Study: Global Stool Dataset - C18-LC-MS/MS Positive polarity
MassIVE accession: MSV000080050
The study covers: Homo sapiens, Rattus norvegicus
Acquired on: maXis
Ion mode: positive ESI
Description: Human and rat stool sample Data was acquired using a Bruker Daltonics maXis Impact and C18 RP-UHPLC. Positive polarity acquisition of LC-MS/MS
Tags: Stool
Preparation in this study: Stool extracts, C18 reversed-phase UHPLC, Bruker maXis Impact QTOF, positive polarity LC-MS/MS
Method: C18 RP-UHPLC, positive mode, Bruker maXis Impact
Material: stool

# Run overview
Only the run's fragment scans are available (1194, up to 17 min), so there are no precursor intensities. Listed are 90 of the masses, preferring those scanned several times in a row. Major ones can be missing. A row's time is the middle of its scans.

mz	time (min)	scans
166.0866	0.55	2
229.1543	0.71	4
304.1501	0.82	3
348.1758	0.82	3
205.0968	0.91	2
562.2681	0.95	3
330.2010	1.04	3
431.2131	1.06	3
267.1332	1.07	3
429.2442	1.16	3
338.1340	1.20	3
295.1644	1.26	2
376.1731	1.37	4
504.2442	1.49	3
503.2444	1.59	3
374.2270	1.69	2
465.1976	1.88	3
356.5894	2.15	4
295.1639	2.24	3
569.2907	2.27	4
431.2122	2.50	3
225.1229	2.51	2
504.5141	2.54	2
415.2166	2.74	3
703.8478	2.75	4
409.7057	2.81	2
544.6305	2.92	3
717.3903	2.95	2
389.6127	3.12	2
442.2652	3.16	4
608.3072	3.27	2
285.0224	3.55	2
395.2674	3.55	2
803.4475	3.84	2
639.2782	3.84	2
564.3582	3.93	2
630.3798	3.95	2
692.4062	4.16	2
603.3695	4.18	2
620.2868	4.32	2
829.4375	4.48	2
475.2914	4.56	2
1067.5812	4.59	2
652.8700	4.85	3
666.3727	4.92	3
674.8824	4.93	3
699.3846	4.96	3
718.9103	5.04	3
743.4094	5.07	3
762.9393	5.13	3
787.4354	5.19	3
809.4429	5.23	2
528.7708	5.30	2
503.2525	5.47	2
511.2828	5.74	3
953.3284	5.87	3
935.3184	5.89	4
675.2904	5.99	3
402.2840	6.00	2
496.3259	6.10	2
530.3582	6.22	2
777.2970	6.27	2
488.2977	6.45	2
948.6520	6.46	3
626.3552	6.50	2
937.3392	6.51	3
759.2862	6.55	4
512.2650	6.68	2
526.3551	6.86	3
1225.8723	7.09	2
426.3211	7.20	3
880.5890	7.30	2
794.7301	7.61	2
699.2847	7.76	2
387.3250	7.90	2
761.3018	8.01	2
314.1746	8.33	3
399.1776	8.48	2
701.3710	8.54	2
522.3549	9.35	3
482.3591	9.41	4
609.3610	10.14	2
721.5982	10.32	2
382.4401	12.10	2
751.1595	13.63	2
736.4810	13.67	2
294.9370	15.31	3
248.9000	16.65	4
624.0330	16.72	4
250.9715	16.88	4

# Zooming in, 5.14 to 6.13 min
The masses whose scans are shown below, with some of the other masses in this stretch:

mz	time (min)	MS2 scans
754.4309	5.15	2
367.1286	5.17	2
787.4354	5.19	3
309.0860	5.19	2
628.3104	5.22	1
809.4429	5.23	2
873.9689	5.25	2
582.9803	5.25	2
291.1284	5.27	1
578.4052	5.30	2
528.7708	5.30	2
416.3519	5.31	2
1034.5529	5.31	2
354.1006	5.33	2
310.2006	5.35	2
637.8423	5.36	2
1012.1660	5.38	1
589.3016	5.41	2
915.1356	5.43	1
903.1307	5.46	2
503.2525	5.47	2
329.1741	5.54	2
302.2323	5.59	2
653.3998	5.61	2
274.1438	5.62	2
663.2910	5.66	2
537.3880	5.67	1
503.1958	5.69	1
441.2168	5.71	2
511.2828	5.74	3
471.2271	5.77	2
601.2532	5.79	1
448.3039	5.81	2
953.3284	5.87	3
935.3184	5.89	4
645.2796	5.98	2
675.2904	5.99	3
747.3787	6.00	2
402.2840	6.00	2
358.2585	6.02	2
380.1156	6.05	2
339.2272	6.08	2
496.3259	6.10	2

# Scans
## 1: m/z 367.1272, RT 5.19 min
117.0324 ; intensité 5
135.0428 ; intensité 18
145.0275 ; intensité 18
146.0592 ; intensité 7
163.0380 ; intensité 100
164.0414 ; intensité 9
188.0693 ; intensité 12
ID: Level 2: N-Caffeoyltryptophan | C20H18N2O5 | [M+H]+ | O=C(C=Cc1ccc(O)c(O)c1)NC(Cc1c[nH]c2ccccc12)C(=O)O.
Peak assignments: 117.0324: C8H5O+; 135.0428: C8H7O2+ from *C=Cc1ccc(O)c(O)c1; 145.0275: C9H5O2+; 146.0592: C9H8NO+; 163.0380: C9H7O3+ caffeoyl acylium; 188.0693: C11H10NO2+ from *C(Cc1c[nH]c2ccccc12)C(=O)O

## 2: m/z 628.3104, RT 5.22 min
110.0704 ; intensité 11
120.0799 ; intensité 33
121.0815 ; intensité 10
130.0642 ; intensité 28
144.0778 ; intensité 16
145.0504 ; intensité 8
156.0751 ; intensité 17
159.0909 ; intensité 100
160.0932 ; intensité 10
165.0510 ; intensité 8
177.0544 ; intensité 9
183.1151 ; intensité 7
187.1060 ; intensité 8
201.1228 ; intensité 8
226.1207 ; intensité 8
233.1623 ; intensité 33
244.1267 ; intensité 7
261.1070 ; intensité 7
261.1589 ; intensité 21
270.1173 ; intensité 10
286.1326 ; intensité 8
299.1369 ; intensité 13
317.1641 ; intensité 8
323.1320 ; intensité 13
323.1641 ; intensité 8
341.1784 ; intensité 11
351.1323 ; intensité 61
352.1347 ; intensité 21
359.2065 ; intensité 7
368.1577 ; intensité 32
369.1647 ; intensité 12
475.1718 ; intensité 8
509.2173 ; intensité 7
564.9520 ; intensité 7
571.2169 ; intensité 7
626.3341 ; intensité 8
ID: Best ion formula, uncertain: C35H42N5O6+.
Peak assignments: 110.0704: C5H8N3+; 120.0799: C8H10N+; 130.0642: C9H8N+; 145.0504: C7H5N4+; 156.0751: C6H10N3O2+; 159.0909: C10H11N2+; 165.0510: C4H9N2O5+; 177.0544: C10H9O3+; 183.1151: C14H15+; 201.1228: C9H17N2O3+; 226.1207: C15H16NO+; 244.1267: C10H18N3O4+; 261.1070: C10H17N2O6+; 261.1589: C15H21N2O2+; 270.1173: C10H16N5O4+; 286.1326: C19H16N3+; 299.1369: C17H19N2O3+; 317.1641: C21H21N2O+; 323.1320: C14H19N4O5+; 323.1641: C21H23O3+; 341.1784: C15H25N4O5+; 351.1323: C20H19N2O4+; 359.2065: C19H27N4O3+; 509.2173: C30H29N4O4+

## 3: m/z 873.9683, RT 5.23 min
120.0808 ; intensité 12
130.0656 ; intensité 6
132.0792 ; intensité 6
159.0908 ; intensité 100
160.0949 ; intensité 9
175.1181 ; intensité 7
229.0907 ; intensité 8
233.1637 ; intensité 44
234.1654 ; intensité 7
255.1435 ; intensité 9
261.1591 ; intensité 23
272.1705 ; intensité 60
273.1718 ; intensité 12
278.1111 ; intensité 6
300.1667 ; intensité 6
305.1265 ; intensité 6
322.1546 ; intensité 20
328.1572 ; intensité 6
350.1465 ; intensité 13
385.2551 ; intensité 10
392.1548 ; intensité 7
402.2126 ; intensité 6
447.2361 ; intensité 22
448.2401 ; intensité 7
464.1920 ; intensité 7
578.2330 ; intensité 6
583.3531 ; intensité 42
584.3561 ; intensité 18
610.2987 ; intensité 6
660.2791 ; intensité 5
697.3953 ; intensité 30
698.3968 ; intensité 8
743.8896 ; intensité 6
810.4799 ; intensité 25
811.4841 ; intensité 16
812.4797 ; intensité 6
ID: Fragments with one fitting formula: 159.0908 C10H11N2+, 130.0656 C9H8N+, 120.0808 C8H10N+. No formula scored well. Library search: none.

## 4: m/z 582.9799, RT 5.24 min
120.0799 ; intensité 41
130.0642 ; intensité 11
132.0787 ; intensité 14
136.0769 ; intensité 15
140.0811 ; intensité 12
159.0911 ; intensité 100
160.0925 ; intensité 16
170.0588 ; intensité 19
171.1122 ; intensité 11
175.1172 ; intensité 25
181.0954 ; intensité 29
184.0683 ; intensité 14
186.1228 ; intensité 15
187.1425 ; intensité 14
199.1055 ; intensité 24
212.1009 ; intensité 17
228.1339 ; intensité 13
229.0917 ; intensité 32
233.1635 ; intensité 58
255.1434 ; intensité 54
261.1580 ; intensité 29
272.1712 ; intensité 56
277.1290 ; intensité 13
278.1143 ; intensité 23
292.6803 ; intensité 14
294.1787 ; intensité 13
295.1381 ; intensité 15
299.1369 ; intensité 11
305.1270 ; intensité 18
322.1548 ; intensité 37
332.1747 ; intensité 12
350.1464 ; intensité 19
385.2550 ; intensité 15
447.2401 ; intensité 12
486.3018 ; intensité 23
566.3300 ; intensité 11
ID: Fragments with one fitting formula: 130.0642 C9H8N+, 120.0799 C8H10N+. No formula scored well. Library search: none.

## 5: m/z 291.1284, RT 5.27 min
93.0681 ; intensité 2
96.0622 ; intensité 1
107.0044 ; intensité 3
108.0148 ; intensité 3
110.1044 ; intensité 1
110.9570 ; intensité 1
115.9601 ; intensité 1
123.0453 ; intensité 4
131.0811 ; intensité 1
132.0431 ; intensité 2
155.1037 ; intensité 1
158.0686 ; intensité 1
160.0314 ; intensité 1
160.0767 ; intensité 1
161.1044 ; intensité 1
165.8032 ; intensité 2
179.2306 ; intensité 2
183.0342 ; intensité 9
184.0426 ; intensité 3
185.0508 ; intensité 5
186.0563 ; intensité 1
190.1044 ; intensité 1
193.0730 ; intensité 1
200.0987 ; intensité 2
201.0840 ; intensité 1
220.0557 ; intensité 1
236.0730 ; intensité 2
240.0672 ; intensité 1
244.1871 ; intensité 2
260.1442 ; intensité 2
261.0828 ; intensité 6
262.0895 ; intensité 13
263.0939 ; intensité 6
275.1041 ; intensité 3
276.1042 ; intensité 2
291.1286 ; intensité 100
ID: The ion is C20H20P+.

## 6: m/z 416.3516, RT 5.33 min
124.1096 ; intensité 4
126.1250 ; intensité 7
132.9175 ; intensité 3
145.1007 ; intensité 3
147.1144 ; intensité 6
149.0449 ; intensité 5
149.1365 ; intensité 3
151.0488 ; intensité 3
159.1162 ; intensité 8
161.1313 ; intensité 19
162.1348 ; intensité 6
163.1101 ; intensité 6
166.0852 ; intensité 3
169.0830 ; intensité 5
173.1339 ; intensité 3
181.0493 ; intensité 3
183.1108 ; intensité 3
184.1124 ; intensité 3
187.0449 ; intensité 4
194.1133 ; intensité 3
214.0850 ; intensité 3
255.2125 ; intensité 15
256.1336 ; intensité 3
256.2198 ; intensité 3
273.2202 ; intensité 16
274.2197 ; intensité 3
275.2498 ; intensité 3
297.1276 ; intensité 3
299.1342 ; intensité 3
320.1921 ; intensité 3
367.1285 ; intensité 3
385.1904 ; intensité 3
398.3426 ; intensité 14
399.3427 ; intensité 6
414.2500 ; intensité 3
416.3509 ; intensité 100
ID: The ion is C27H46NO2+. Possibly formed in the source.

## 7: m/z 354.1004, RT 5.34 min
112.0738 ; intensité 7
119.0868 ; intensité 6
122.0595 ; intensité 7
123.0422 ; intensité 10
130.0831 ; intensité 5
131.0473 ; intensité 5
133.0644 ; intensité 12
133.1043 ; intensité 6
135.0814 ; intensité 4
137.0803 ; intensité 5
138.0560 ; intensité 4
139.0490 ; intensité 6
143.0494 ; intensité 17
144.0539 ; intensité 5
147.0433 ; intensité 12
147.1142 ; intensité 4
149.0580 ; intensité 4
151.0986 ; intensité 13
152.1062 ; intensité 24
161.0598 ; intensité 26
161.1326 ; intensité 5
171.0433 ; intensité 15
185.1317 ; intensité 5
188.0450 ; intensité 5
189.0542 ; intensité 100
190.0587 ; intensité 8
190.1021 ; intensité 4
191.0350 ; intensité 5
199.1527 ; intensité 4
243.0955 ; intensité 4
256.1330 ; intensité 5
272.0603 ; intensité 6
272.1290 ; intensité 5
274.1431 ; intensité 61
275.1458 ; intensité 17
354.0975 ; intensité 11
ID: C16H20NO6S+; most likely C16H19NO6S as [M+H]+. No structure assigned.
Peak assignments: 122.0595: C7H8NO+; 133.0644: C9H9O+; 137.0803: C5H13O4+; 143.0494: C10H7O+; 147.0433: C9H7O2+; 151.0986: C9H13NO+•; 152.1062: C9H14NO+; 161.0598: C10H9O2+; 161.1326: C12H17+; 171.0433: C11H7O2+; 185.1317: C14H17+; 189.0542: C11H9O3+; 256.1330: C16H18NO2+; 272.1290: C16H18NO3+; 274.1431: C16H20NO3+; 354.0975: precursor
Ranked candidates for C16H19NO6S [M+H]+: O=C(C=CC=Cc1ccc(O)c(OS(=O)(=O)O)c1)N1CCCCC1 (in silico) 8%; O=C(C=CC=Cc1ccc(OS(=O)(=O)O)c(O)c1)N1CCCCC1 (in silico) 7%; other 85%

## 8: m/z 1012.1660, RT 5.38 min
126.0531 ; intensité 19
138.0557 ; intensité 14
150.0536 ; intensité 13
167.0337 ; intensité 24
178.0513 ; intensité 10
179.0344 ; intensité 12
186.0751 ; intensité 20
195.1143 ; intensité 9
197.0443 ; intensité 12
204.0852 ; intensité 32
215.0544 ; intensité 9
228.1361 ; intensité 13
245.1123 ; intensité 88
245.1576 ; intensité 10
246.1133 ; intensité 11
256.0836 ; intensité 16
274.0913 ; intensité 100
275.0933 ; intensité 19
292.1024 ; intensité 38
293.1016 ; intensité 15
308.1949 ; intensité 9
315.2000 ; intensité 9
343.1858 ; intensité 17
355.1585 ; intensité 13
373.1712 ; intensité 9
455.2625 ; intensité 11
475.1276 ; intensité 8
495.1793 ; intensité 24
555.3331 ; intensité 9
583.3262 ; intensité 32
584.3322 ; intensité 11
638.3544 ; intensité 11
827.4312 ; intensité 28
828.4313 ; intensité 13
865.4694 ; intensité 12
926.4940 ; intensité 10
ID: Fragments with one fitting formula: 138.0557 C7H8NO2+. No formula scored well. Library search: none.

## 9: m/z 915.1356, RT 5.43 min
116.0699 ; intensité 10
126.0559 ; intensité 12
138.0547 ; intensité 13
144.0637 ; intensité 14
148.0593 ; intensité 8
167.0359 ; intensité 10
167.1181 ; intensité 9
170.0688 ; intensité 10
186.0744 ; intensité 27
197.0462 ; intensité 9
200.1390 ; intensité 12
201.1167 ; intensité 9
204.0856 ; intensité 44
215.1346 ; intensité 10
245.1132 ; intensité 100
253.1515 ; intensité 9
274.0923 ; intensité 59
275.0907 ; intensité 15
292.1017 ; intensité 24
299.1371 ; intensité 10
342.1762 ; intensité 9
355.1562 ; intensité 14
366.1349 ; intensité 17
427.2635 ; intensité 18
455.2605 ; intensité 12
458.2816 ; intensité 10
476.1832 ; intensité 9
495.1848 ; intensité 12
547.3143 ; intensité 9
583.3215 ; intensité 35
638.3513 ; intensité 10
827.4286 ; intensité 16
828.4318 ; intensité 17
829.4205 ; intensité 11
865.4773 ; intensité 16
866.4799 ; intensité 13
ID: Fragments with one fitting formula: 167.1181 C9H15N2O+, 116.0699 C5H10NO2+. No formula scored well. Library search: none.

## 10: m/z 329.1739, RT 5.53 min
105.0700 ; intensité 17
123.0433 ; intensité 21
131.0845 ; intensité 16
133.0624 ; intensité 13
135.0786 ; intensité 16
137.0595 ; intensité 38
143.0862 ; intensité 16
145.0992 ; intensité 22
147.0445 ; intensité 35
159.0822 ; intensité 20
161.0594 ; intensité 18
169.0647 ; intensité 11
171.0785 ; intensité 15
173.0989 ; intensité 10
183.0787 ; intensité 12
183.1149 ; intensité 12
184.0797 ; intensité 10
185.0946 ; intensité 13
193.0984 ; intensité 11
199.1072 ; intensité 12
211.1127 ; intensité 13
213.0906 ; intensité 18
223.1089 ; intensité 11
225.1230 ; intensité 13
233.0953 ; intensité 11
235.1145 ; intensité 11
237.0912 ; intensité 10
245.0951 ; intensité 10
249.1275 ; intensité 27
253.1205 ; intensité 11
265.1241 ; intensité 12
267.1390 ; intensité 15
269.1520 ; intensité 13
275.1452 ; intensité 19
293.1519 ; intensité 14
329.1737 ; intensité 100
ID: The ion is C20H25O4+.
Peak assignments: 105.0700: C8H9+; 123.0433: C7H7O2+; 131.0845: C10H11+; 137.0595: C8H9O2+; 143.0862: C11H11+; 147.0445: C9H7O2+; 161.0594: C10H9O2+; 169.0647: C12H9O+; 171.0785: C12H11O+; 183.0787: C13H11O+; 183.1149: C14H15+; 185.0946: C13H13O+; 213.0906: C14H13O2+; 233.0953: C17H13O+; 245.0951: C18H13O+; 249.1275: C18H17O+; 253.1205: C17H17O2+; 267.1390: C18H19O2+; 269.1520: C18H21O2+; 293.1519: C20H21O2+; 329.1737: precursor
Ranked candidates for C20H24O4 [M+H]+: C#CC1(O)CCC2C3CC(=O)C4=CC(=O)CCC4C3C(O)CC21C (in silico) 8%; C#CC1(O)CCC2C3CC(=O)C4=CC(=O)CCC4C3CC(O)C21C (in silico) 4%; Crocetin, CC(C=CC=C(C)C(=O)O)=CC=CC=C(C)C=CC=C(C)C(=O)O 3%; other 85%

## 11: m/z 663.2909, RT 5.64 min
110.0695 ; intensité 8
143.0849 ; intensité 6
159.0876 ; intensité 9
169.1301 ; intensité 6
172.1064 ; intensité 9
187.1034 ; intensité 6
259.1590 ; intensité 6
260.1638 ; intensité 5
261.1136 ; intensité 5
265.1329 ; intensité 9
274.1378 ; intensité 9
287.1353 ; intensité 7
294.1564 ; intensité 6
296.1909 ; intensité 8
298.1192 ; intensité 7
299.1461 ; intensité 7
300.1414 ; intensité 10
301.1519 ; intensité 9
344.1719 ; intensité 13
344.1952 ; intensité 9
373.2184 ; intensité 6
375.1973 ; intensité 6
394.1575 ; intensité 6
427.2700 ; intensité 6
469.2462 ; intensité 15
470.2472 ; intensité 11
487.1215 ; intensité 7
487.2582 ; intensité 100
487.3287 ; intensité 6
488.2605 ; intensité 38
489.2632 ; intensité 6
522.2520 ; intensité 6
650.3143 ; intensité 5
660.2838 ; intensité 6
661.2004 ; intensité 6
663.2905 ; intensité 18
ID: Mass differences fit C6H8O6 to 487.2582. Fragments with one fitting formula: 143.0849 C11H11+. No formula scored well. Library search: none.

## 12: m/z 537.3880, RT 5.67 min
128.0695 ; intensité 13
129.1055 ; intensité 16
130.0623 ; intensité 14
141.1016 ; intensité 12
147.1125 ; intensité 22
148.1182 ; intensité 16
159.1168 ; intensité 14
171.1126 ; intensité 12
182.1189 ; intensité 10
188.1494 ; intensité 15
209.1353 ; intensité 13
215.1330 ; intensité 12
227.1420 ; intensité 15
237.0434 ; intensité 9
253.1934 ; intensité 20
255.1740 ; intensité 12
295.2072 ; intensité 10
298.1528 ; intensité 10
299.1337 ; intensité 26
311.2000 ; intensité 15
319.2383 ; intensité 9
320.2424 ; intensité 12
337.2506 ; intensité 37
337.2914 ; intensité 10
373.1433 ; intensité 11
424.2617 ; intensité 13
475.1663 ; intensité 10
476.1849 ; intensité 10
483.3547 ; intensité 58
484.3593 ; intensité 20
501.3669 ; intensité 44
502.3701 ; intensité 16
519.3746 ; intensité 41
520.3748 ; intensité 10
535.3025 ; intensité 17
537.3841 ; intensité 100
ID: C30H53N2O6+; most likely C30H52N2O6 as [M+H]+. No structure assigned. Likely class: Steroids and steroid derivatives.
Peak assignments: 128.0695: C6H10NO2+; 141.1016: C7H13N2O+; 147.1125: C6H15N2O2+; 159.1168: C12H15+; 171.1126: C8H15N2O2+; 227.1420: C16H19O+; 253.1934: C19H25+; 255.1740: C18H23O+; 298.1528: C14H22N2O5+•; 299.1337: C14H21NO6+•; 319.2383: C19H31N2O2+; 320.2424: C16H34NO5+; 483.3547: C30H47N2O3+; 501.3669: C30H49N2O4+; 519.3746: C30H51N2O5+; 537.3841: precursor
Ranked candidates for C30H52N2O6 [M+H]+: Lys-CA, CC(CCC(=O)NC(CCCCN)C(=O)O)C1CCC2C3C(O)CC4CC(O)CCC4(C)C3CC(O)C12C 35%; CC(CCC(=O)NC(CCCCN)C(=O)O)C1C(O)CC2C3C(O)CC4CC(O)CCC4(C)C3CCC21C (in silico) 14%; other 51%

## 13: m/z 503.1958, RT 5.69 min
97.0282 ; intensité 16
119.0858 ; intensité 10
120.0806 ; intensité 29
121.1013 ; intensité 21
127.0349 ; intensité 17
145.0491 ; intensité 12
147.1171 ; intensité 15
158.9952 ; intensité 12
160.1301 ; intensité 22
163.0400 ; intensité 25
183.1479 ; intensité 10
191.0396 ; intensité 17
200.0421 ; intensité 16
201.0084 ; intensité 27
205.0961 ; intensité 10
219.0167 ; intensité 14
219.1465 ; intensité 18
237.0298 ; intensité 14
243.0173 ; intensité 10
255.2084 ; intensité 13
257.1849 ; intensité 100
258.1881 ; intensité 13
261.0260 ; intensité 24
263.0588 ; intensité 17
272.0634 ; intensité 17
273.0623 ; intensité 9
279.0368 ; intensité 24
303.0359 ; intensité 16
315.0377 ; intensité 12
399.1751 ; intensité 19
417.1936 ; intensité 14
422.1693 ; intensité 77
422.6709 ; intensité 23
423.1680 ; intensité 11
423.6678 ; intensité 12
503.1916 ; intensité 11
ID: Mass differences fit C3H2O3 to 417.1936. Fragments with one fitting formula: 147.1171 C11H15+, 121.1013 C9H13+, 120.0806 C8H10N+, 119.0858 C9H11+. No formula scored well. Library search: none.

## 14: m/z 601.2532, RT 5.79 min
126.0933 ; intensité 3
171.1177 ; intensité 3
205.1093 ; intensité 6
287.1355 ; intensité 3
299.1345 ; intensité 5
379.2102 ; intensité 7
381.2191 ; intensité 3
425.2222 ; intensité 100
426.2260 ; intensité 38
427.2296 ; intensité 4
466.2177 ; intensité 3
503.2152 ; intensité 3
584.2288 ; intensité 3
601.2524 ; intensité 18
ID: Mass differences fit C6H8O6 to 425.2222. Formula candidates: C34H37N2O8+, score 0.24. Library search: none.

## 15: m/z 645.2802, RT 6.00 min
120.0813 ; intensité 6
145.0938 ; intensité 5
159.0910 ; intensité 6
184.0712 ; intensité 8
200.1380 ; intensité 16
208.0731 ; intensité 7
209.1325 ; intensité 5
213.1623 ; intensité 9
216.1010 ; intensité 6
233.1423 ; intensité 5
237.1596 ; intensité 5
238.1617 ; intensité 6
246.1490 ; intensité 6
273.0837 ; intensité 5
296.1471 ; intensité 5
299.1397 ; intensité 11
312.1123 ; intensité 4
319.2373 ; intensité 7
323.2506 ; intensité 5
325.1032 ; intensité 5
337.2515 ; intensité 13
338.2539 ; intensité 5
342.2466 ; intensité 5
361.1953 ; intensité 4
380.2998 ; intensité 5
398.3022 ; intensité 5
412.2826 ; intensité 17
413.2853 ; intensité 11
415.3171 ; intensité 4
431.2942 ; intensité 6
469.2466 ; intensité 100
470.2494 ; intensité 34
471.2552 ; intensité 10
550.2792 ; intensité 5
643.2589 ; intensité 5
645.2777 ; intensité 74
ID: Mass differences fit C6H8O6 to 469.2466. Fragments with one fitting formula: 159.0910 C10H11N2+, 120.0813 C8H10N+. No formula scored well. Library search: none.

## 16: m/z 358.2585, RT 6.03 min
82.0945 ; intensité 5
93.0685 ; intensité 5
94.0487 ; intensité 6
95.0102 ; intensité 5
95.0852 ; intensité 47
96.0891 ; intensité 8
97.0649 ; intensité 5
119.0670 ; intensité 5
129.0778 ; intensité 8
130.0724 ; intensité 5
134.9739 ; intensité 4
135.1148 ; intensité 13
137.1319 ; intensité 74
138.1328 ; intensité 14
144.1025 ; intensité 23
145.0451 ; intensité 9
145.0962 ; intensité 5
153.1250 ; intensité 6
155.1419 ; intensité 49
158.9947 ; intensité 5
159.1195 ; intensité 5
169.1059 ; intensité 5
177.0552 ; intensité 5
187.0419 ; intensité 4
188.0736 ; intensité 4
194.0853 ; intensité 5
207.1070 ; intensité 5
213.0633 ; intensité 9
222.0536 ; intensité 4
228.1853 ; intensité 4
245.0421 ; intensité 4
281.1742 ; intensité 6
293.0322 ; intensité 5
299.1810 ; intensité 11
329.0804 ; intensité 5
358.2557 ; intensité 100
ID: Best ion formula, uncertain: C19H36NO5+.
Peak assignments: 93.0685: C7H9+; 94.0487: C2H8NO3+; 95.0852: C7H11+; 97.0649: C6H9O+; 137.1319: C10H17+; 144.1025: C7H14NO2+; 155.1419: C10H19O+; 177.0552: C10H9O3+; 281.1742: C16H25O4+; 358.2557: precursor

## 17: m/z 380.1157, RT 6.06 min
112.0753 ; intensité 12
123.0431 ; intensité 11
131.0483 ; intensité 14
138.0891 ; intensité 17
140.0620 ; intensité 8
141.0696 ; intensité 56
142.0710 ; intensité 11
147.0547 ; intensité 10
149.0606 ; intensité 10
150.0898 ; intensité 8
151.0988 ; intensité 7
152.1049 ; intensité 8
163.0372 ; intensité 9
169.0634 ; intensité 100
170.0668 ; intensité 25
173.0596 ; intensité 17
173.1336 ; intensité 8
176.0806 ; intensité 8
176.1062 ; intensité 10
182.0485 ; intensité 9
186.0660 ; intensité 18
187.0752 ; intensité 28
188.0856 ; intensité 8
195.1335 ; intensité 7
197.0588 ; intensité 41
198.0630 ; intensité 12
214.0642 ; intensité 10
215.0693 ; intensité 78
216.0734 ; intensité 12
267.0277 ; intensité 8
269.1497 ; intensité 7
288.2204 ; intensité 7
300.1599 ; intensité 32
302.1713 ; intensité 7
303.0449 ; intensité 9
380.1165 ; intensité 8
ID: C18H22NO6S+; most likely C18H21NO6S as [M+H]+. No structure assigned.
Peak assignments: 112.0753: C6H10NO+; 123.0431: C7H7O2+; 131.0483: C9H7O+; 141.0696: C11H9+; 150.0898: C9H12NO+; 163.0372: C9H7O3+; 169.0634: C12H9O+; 173.0596: C11H9O2+; 176.1062: C11H14NO+; 182.0485: C5H12NO4S+; 186.0660: C12H10O2+•; 187.0752: C12H11O2+; 197.0588: C13H9O2+; 215.0693: C13H11O3+; 300.1599: C18H22NO3+; 380.1165: precursor

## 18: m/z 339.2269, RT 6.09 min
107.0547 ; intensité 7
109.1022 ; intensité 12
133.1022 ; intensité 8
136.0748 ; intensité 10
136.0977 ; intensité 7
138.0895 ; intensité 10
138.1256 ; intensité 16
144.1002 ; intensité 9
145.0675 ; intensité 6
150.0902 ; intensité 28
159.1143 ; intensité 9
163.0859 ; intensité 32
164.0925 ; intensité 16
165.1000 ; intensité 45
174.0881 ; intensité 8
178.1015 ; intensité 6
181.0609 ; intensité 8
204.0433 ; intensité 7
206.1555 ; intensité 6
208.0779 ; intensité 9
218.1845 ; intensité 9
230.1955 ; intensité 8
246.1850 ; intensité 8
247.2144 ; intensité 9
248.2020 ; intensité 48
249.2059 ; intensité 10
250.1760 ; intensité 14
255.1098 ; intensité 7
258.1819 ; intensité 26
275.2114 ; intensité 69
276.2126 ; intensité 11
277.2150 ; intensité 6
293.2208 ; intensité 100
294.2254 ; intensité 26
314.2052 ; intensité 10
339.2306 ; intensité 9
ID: C18H31N2O4+; most likely C18H30N2O4 as [M+H]+. No structure assigned.
Peak assignments: 136.0748: C8H10NO+; 144.1002: C7H14NO2+; 150.0902: C9H12NO+; 163.0859: C9H11N2O+; 181.0609: C8H9N2O3+; 246.1850: C16H24NO+; 247.2144: C16H27N2+; 275.2114: C17H27N2O+; 293.2208: C17H29N2O2+; 339.2306: precursor

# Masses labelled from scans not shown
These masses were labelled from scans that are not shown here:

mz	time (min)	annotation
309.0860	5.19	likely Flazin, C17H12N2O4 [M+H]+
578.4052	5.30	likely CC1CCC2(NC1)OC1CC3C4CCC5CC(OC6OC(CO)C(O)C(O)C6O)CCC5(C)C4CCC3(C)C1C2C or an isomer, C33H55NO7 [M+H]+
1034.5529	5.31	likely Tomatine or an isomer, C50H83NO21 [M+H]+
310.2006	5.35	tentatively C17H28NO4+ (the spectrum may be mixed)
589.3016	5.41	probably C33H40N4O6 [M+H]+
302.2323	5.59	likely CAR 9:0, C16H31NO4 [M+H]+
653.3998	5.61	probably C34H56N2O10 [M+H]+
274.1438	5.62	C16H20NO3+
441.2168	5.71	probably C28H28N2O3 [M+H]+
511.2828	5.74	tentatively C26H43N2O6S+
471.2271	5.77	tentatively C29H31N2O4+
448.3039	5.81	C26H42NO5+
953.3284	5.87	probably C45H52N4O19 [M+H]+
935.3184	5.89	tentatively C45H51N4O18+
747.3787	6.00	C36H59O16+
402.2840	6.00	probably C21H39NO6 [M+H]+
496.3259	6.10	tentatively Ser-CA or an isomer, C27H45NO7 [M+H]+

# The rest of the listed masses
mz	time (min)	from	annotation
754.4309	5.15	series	probably a PEG-type polymer or detergent, in a series with steps of C2H4O
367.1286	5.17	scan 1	putatively N-Caffeoyltryptophan, C20H18N2O5 [M+H]+
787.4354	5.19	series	probably a PEG-type polymer or detergent, in a series with steps of C2H4O
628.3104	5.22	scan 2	tentatively C35H42N5O6+
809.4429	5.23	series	probably a PEG-type polymer or detergent, in a series with steps of C2H4O
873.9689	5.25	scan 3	unlabelled
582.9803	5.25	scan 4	unlabelled
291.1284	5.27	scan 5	probably C20H20P+
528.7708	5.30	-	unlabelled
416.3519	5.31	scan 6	probably C27H46NO2+
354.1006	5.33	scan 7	probably C16H19NO6S [M+H]+
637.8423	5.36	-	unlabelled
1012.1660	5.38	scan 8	unlabelled
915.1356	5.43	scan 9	unlabelled
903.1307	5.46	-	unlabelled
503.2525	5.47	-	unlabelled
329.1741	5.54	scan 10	C20H25O4+
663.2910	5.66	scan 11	unlabelled
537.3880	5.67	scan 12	probably C30H52N2O6 [M+H]+
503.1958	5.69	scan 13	unlabelled
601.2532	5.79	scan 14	unlabelled
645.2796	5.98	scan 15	unlabelled
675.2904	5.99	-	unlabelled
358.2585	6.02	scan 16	tentatively C19H36NO5+
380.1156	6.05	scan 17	probably C18H21NO6S [M+H]+
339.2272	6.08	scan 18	probably C18H30N2O4 [M+H]+